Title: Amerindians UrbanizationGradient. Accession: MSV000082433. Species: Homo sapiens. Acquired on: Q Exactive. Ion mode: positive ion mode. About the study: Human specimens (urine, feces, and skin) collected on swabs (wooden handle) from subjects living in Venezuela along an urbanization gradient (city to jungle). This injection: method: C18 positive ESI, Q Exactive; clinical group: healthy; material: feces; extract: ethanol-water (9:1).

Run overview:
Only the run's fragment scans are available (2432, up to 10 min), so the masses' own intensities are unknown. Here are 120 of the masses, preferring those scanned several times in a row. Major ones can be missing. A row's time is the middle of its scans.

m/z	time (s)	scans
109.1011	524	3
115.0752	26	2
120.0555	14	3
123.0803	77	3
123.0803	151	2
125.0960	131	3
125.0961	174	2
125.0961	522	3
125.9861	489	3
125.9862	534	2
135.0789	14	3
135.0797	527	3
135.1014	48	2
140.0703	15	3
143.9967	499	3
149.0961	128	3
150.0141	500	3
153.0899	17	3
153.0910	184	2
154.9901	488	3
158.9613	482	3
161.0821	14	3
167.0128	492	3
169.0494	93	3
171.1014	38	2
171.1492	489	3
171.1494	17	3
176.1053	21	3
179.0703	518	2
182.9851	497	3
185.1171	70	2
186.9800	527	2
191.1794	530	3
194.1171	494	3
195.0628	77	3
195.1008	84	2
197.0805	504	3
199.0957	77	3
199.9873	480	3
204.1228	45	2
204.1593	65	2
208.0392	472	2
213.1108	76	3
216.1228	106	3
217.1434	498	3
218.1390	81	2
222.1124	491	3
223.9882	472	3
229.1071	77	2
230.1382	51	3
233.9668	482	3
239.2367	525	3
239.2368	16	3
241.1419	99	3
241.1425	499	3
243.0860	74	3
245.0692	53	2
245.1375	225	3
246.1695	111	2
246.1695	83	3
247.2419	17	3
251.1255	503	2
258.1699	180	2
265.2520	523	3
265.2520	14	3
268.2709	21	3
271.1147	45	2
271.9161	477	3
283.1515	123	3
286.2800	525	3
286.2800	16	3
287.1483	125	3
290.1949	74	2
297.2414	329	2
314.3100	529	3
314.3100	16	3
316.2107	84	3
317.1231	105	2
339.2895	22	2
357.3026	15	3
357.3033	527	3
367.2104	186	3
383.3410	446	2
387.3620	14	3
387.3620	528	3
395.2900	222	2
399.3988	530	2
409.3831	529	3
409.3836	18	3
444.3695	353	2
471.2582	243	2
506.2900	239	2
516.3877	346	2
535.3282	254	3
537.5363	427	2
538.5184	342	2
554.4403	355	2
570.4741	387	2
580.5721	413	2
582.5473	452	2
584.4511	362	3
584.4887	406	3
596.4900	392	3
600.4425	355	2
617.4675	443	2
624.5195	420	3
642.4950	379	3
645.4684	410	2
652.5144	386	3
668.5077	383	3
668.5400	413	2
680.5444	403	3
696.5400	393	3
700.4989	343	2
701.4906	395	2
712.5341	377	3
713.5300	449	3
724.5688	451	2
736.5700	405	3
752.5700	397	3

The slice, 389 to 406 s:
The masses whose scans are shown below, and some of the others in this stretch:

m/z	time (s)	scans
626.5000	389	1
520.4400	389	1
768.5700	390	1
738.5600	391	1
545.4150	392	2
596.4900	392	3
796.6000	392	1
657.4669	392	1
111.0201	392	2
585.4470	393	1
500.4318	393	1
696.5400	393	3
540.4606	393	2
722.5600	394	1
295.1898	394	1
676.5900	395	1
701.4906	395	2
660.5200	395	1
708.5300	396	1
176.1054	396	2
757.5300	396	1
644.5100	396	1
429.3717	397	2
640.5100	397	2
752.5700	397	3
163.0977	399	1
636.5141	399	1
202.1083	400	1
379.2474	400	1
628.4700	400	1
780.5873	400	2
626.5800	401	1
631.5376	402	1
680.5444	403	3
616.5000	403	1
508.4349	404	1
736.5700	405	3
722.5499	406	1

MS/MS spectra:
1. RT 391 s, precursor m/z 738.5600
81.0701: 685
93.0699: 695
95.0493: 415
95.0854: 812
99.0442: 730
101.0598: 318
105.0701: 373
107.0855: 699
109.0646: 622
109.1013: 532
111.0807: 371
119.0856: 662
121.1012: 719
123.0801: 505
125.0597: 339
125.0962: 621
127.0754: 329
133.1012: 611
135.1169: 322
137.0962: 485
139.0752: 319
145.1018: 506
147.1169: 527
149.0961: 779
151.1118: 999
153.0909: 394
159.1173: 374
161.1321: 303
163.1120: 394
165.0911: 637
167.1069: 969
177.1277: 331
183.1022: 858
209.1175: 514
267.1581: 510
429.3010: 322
Small ions: 161.1321 C12H17+, 159.1173 C12H15+, 147.1169 C11H15+, 145.1018 C11H13+, 119.0856 C9H11+, 111.0807 C7H11O+, 109.1013 C8H13+, 107.0855 C8H11+, 105.0701 C8H9+, 95.0854 C7H11+, 93.0699 C7H9+, 81.0701 C6H9+.

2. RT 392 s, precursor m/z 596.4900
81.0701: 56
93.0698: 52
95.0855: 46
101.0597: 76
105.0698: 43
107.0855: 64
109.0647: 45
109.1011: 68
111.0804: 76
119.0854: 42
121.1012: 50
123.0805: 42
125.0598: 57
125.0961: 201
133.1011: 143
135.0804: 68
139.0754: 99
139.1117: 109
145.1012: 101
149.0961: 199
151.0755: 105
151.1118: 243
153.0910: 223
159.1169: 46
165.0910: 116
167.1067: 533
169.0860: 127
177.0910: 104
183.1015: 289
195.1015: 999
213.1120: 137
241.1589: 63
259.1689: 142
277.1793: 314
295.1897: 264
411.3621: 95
C35H66NO6+; most likely C35H62O6 as [M+NH4]+. No structure assigned.
Peak formulas, by exact mass:
81.0701 C6H9+
93.0698 C7H9+
95.0855 C7H11+
101.0597 C5H9O2+
105.0698 C8H9+
107.0855 C8H11+
109.0647 C7H9O+
109.1011 C8H13+
111.0804 C7H11O+
119.0854 C9H11+
125.0598 C7H9O2+
139.0754 C8H11O2+
139.1117 C9H15O+
145.1012 C11H13+
151.0755 C9H11O2+
151.1118 C10H15O+
153.0910 C9H13O2+
159.1169 C12H15+
165.0910 C10H13O2+
167.1067 C10H15O2+
169.0860 C9H13O3+
177.0910 C11H13O2+
183.1015 C10H15O3+
195.1015 C11H15O3+
213.1120 C11H17O4+
241.1589 C17H21O+
259.1689 C17H23O2+
277.1793 C17H25O3+
295.1897 C17H27O4+

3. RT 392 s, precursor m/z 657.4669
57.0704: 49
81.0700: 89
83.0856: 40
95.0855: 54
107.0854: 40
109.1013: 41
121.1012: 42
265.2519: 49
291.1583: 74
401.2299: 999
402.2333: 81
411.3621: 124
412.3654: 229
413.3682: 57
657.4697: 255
C38H66NaO7+; most likely C38H66O7 as [M+Na]+. No structure assigned.
Peak formulas, by exact mass:
57.0704 C4H9+
81.0700 C6H9+
83.0856 C6H11+
95.0855 C7H11+
107.0854 C8H11+
109.1013 C8H13+
401.2299 C22H34NaO5+
657.4697 C38H66NaO7+ (precursor)

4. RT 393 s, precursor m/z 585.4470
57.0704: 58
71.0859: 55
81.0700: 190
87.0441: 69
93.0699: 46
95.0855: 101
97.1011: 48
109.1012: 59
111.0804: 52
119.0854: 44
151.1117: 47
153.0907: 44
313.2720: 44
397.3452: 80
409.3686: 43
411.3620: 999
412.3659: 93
Tentative formulas, best first: C32H61N2O7+, score 0.14; C37H61O5+, score 0.09. Small ions: 109.1012 C8H13+, 95.0855 C7H11+, 87.0441 C4H7O2+, 81.0700 C6H9+, 71.0859 C5H11+, 57.0704 C4H9+.

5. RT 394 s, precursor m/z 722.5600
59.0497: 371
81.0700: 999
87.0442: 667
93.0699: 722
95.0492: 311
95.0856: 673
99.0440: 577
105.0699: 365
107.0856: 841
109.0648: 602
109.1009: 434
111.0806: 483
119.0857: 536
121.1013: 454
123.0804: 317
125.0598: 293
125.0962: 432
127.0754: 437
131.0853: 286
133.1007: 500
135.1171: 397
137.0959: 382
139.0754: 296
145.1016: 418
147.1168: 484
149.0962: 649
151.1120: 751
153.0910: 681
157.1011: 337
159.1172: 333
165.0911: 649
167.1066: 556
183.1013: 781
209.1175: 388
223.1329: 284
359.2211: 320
Tentative formulas, best first: C42H76NO8+, score 0.09. Small ions: 159.1172 C12H15+, 157.1011 C12H13+, 147.1168 C11H15+, 145.1016 C11H13+, 131.0853 C10H11+, 119.0857 C9H11+, 109.1009 C8H13+, 107.0856 C8H11+, 105.0699 C8H9+, 95.0856 C7H11+, 93.0699 C7H9+, 87.0442 C4H7O2+, 81.0700 C6H9+, 59.0497 C3H7O+.

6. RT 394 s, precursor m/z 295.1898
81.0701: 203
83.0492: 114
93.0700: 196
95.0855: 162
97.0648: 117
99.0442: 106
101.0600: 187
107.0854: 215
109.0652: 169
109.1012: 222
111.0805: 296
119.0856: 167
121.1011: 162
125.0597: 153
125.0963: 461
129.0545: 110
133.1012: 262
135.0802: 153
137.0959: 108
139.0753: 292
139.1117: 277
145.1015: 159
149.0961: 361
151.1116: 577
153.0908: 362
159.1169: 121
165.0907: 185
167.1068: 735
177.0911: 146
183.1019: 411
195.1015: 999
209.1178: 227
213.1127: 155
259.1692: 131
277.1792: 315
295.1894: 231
Composition C17H27O4+; not identified further.
Peak formulas, by exact mass:
81.0701 C6H9+
83.0492 C5H7O+
93.0700 C7H9+
95.0855 C7H11+
97.0648 C6H9O+
99.0442 C5H7O2+
101.0600 C5H9O2+
107.0854 C8H11+
109.0652 C7H9O+
109.1012 C8H13+
111.0805 C7H11O+
119.0856 C9H11+
125.0597 C7H9O2+
129.0545 C6H9O3+
137.0959 C9H13O+
139.0753 C8H11O2+
139.1117 C9H15O+
145.1015 C11H13+
151.1116 C10H15O+
153.0908 C9H13O2+
159.1169 C12H15+
165.0907 C10H13O2+
167.1068 C10H15O2+
177.0911 C11H13O2+
183.1019 C10H15O3+
195.1015 C11H15O3+
209.1178 C12H17O3+ loss of C5H10O
213.1127 C11H17O4+ loss of C6H10
259.1692 C17H23O2+ loss of 2 H2O
277.1792 C17H25O3+ loss of H2O
295.1894 C17H27O4+ (precursor)

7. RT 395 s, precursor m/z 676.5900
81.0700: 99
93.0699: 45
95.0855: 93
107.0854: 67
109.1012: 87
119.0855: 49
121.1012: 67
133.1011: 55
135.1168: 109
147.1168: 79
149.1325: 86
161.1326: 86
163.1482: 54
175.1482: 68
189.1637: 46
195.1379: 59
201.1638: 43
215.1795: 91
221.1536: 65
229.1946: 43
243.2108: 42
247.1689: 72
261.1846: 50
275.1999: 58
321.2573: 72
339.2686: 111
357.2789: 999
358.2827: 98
C42H78NO5+; most likely C42H74O5 as [M+NH4]+. No structure assigned. Class: Steroids and steroid derivatives.
Candidates for C42H74O5 [M+NH4]+, with the chance of each:
CCCCCCCCCCCCCCCCCC(=O)OC1CCC2(C)C(C1)CC(O)C1C2CCC2(C)C(C(C)CCC(=O)O)CCC12 (in silico): 0.07
CCCCCCCCCCCCCCCCCC(=O)OC1CCC2(C)C(CCC3C2CC(O)C2(C)C(C(C)CCC(=O)O)CCC32)C1: 0.04
CCCCCCCCCCCCCCCC(=O)OC1CCC2(C)C(CCC3C2CC(O)C2(C)C(C(C)CCC(=O)OCC)CCC32)C1 (in silico): 0.03
other: 0.86
Peak formulas, by exact mass:
81.0700 C6H9+
93.0699 C7H9+
95.0855 C7H11+
107.0854 C8H11+
109.1012 C8H13+
119.0855 C9H11+
147.1168 C11H15+
149.1325 C11H17+
161.1326 C12H17+
163.1482 C12H19+
175.1482 C13H19+
189.1637 C14H21+
195.1379 C12H19O2+
201.1638 C15H21+
215.1795 C16H23+
221.1536 C14H21O2+
229.1946 C17H25+
243.2108 C18H27+
247.1689 C16H23O2+
261.1846 C17H25O2+
275.1999 C18H27O2+
321.2573 C24H33+
339.2686 C24H35O+
357.2789 C24H37O2+

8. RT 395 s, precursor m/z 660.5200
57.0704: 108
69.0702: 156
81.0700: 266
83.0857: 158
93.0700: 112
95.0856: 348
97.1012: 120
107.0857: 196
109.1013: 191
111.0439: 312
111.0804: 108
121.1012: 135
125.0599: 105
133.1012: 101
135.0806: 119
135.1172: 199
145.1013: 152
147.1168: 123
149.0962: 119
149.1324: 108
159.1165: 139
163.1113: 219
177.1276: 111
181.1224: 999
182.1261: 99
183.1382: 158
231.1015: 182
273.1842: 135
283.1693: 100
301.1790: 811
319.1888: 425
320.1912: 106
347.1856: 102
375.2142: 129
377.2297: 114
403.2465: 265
Tentative formulas, best first: C40H70NO6+, score 0.58. If right, neutral C40H66O6, [M+NH4]+. If C40H70NO6+: fragment formulas: 403.2465 C24H35O5+, 375.2142 C22H31O5+, 347.1856 C20H27O5+, 319.1888 C19H27O4+, 301.1790 C19H25O3+, 283.1693 C19H23O2+, 273.1842 C18H25O2+, 231.1015 C14H15O3+, 183.1382 C11H19O2+, 181.1224 C11H17O2+, 177.1276 C12H17O+, 163.1113 C11H15O+, 159.1165 C12H15+, 149.1324 C11H17+, 147.1168 C11H15+, 145.1013 C11H13+, 125.0599 C7H9O2+, 111.0804 C7H11O+, 111.0439 C6H7O2+, 109.1013 C8H13+, 107.0857 C8H11+, 97.1012 C7H13+, 95.0856 C7H11+, 93.0700 C7H9+, 83.0857 C6H11+, 81.0700 C6H9+, 69.0702 C5H9+, 57.0704 C4H9+.

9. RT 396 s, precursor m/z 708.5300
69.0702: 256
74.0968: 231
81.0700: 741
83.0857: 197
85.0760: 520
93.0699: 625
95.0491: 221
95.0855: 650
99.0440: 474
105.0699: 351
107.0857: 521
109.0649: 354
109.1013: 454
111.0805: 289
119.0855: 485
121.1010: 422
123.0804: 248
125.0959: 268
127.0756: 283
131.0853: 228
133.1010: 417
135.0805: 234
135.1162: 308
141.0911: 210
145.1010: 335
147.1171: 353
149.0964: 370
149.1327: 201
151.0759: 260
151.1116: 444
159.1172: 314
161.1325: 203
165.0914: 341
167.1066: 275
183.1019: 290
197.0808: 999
Small ions: 161.1325 C12H17+, 159.1172 C12H15+, 149.1327 C11H17+, 147.1171 C11H15+, 145.1010 C11H13+, 131.0853 C10H11+, 119.0855 C9H11+, 109.1013 C8H13+, 107.0857 C8H11+, 105.0699 C8H9+, 95.0855 C7H11+, 93.0699 C7H9+, 85.0760 C4H9N2+, 83.0857 C6H11+, 81.0700 C6H9+, 74.0968 C4H12N+, 69.0702 C5H9+.

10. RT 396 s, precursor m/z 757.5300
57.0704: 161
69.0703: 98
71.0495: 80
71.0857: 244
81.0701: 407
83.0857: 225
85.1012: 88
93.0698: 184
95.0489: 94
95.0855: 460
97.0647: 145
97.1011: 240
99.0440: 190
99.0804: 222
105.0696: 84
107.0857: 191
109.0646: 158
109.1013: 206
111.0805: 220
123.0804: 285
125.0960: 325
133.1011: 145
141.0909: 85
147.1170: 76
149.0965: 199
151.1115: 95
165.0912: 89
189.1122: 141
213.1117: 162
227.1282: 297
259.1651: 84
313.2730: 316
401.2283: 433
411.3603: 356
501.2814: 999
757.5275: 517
Small ions: 147.1170 C11H15+, 109.1013 C8H13+, 107.0857 C8H11+, 105.0696 C8H9+, 97.1011 C7H13+, 95.0855 C7H11+, 93.0698 C7H9+, 85.1012 C6H13+, 83.0857 C6H11+, 81.0701 C6H9+, 71.0857 C5H11+, 71.0495 C4H7O+, 69.0703 C5H9+, 57.0704 C4H9+.

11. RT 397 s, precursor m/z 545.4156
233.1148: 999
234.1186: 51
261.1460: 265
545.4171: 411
Ion formula probably C32H58NaO5+. This scan alone may not settle the call.
Peak formulas, by exact mass:
233.1148 C12H18NaO3+
261.1460 C14H22NaO3+
545.4171 C32H58NaO5+ (precursor)

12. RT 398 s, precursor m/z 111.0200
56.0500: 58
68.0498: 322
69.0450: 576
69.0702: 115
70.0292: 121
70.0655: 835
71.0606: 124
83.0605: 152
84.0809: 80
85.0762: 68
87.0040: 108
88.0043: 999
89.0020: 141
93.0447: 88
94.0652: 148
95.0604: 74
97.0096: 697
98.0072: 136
Unassigned.

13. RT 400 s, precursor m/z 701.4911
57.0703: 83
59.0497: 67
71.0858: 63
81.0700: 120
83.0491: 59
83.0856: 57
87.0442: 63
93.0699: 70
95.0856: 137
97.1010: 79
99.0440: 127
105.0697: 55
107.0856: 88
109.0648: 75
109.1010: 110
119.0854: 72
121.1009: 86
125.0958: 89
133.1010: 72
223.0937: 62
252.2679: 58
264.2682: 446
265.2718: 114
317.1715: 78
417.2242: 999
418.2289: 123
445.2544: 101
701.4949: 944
Small ions: 119.0854 C9H11+, 109.1010 C8H13+, 107.0856 C8H11+, 105.0697 C8H9+, 97.1010 C7H13+, 95.0856 C7H11+, 93.0699 C7H9+, 87.0442 C4H7O2+, 83.0856 C6H11+, 81.0700 C6H9+, 71.0858 C5H11+, 59.0497 C3H7O+, 57.0703 C4H9+.

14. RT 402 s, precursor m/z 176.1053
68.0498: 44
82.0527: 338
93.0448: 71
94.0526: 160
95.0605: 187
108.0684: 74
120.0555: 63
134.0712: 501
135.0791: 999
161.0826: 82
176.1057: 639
Ion formula probably C9H15NNaO+. This ion alone may not settle the call.
Peak formulas, by exact mass:
68.0498 C4H6N+
176.1057 C9H15NNaO+ (precursor)

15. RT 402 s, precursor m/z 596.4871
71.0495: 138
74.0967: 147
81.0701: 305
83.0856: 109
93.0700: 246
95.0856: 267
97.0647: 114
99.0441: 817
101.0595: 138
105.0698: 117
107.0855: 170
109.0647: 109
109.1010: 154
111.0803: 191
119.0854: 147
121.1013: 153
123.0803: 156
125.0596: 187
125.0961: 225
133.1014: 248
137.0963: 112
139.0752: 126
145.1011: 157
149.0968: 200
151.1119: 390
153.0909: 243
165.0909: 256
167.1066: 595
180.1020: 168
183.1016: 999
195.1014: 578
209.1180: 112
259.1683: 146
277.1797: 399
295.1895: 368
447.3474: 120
C35H66NO6+; most likely C35H62O6 as [M+NH4]+. No structure assigned.
Peak formulas, by exact mass:
71.0495 C4H7O+
81.0701 C6H9+
83.0856 C6H11+
93.0700 C7H9+
95.0856 C7H11+
97.0647 C6H9O+
99.0441 C5H7O2+
101.0595 C5H9O2+
105.0698 C8H9+
107.0855 C8H11+
109.0647 C7H9O+
109.1010 C8H13+
111.0803 C7H11O+
119.0854 C9H11+
125.0596 C7H9O2+
137.0963 C9H13O+
139.0752 C8H11O2+
145.1011 C11H13+
151.1119 C10H15O+
153.0909 C9H13O2+
165.0909 C10H13O2+
167.1066 C10H15O2+
180.1020 C10H14NO2+
183.1016 C10H15O3+
195.1014 C11H15O3+
209.1180 C12H17O3+
259.1683 C17H23O2+
277.1797 C17H25O3+
295.1895 C17H27O4+

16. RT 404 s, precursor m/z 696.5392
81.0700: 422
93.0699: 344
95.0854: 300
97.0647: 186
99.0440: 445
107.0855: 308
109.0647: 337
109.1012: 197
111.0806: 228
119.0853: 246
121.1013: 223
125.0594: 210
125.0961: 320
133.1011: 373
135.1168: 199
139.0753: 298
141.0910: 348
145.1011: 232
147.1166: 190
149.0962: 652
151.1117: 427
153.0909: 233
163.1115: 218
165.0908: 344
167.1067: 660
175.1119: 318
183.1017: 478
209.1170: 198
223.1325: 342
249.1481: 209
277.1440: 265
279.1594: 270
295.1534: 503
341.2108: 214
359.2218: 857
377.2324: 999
Tentative formulas, best first: C40H74NO8+, score 0.57. If right, neutral C40H73NO8, [M+H]+. If C40H74NO8+: fragments: 377.2324 C22H33O5+, 359.2218 C22H31O4+, 341.2108 C22H29O3+, 295.1534 C16H23O5+, 279.1594 C16H23O4+, 277.1440 C16H21O4+, 249.1481 C15H21O3+, 223.1325 C13H19O3+, 209.1170 C12H17O3+, 183.1017 C10H15O3+, 175.1119 C12H15O+, 167.1067 C10H15O2+, 165.0908 C10H13O2+, 163.1115 C11H15O+, 153.0909 C9H13O2+, 151.1117 C10H15O+, 147.1166 C11H15+, 145.1011 C11H13+, 141.0910 C8H13O2+, 139.0753 C8H11O2+, 125.0594 C7H9O2+, 119.0853 C9H11+, 111.0806 C7H11O+, 109.1012 C8H13+, 109.0647 C7H9O+, 107.0855 C8H11+, 99.0440 C5H7O2+, 97.0647 C6H9O+, 95.0854 C7H11+, 93.0699 C7H9+, 81.0700 C6H9+.

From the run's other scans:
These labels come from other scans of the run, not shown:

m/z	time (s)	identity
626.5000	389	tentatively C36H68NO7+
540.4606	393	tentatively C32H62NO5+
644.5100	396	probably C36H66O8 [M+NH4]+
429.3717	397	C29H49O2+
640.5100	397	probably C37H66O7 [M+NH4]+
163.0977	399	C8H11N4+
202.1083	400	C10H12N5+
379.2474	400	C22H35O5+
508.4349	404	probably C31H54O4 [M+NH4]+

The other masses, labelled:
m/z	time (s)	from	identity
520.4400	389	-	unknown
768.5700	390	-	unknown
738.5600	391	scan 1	unknown
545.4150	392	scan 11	tentatively C32H58NaO5+
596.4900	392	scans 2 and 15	probably C35H62O6 [M+NH4]+
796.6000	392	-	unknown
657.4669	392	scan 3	probably C38H66O7 [M+Na]+
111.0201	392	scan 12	unknown
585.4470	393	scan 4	unknown
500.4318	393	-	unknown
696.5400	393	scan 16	unknown
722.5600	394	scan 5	unknown
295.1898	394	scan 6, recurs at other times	C17H27O4+ (perhaps background, or a peak's tail)
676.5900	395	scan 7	probably C42H74O5 [M+NH4]+
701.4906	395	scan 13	unknown
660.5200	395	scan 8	unknown
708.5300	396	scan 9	unknown
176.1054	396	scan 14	tentatively C9H15NNaO+
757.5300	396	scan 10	unknown
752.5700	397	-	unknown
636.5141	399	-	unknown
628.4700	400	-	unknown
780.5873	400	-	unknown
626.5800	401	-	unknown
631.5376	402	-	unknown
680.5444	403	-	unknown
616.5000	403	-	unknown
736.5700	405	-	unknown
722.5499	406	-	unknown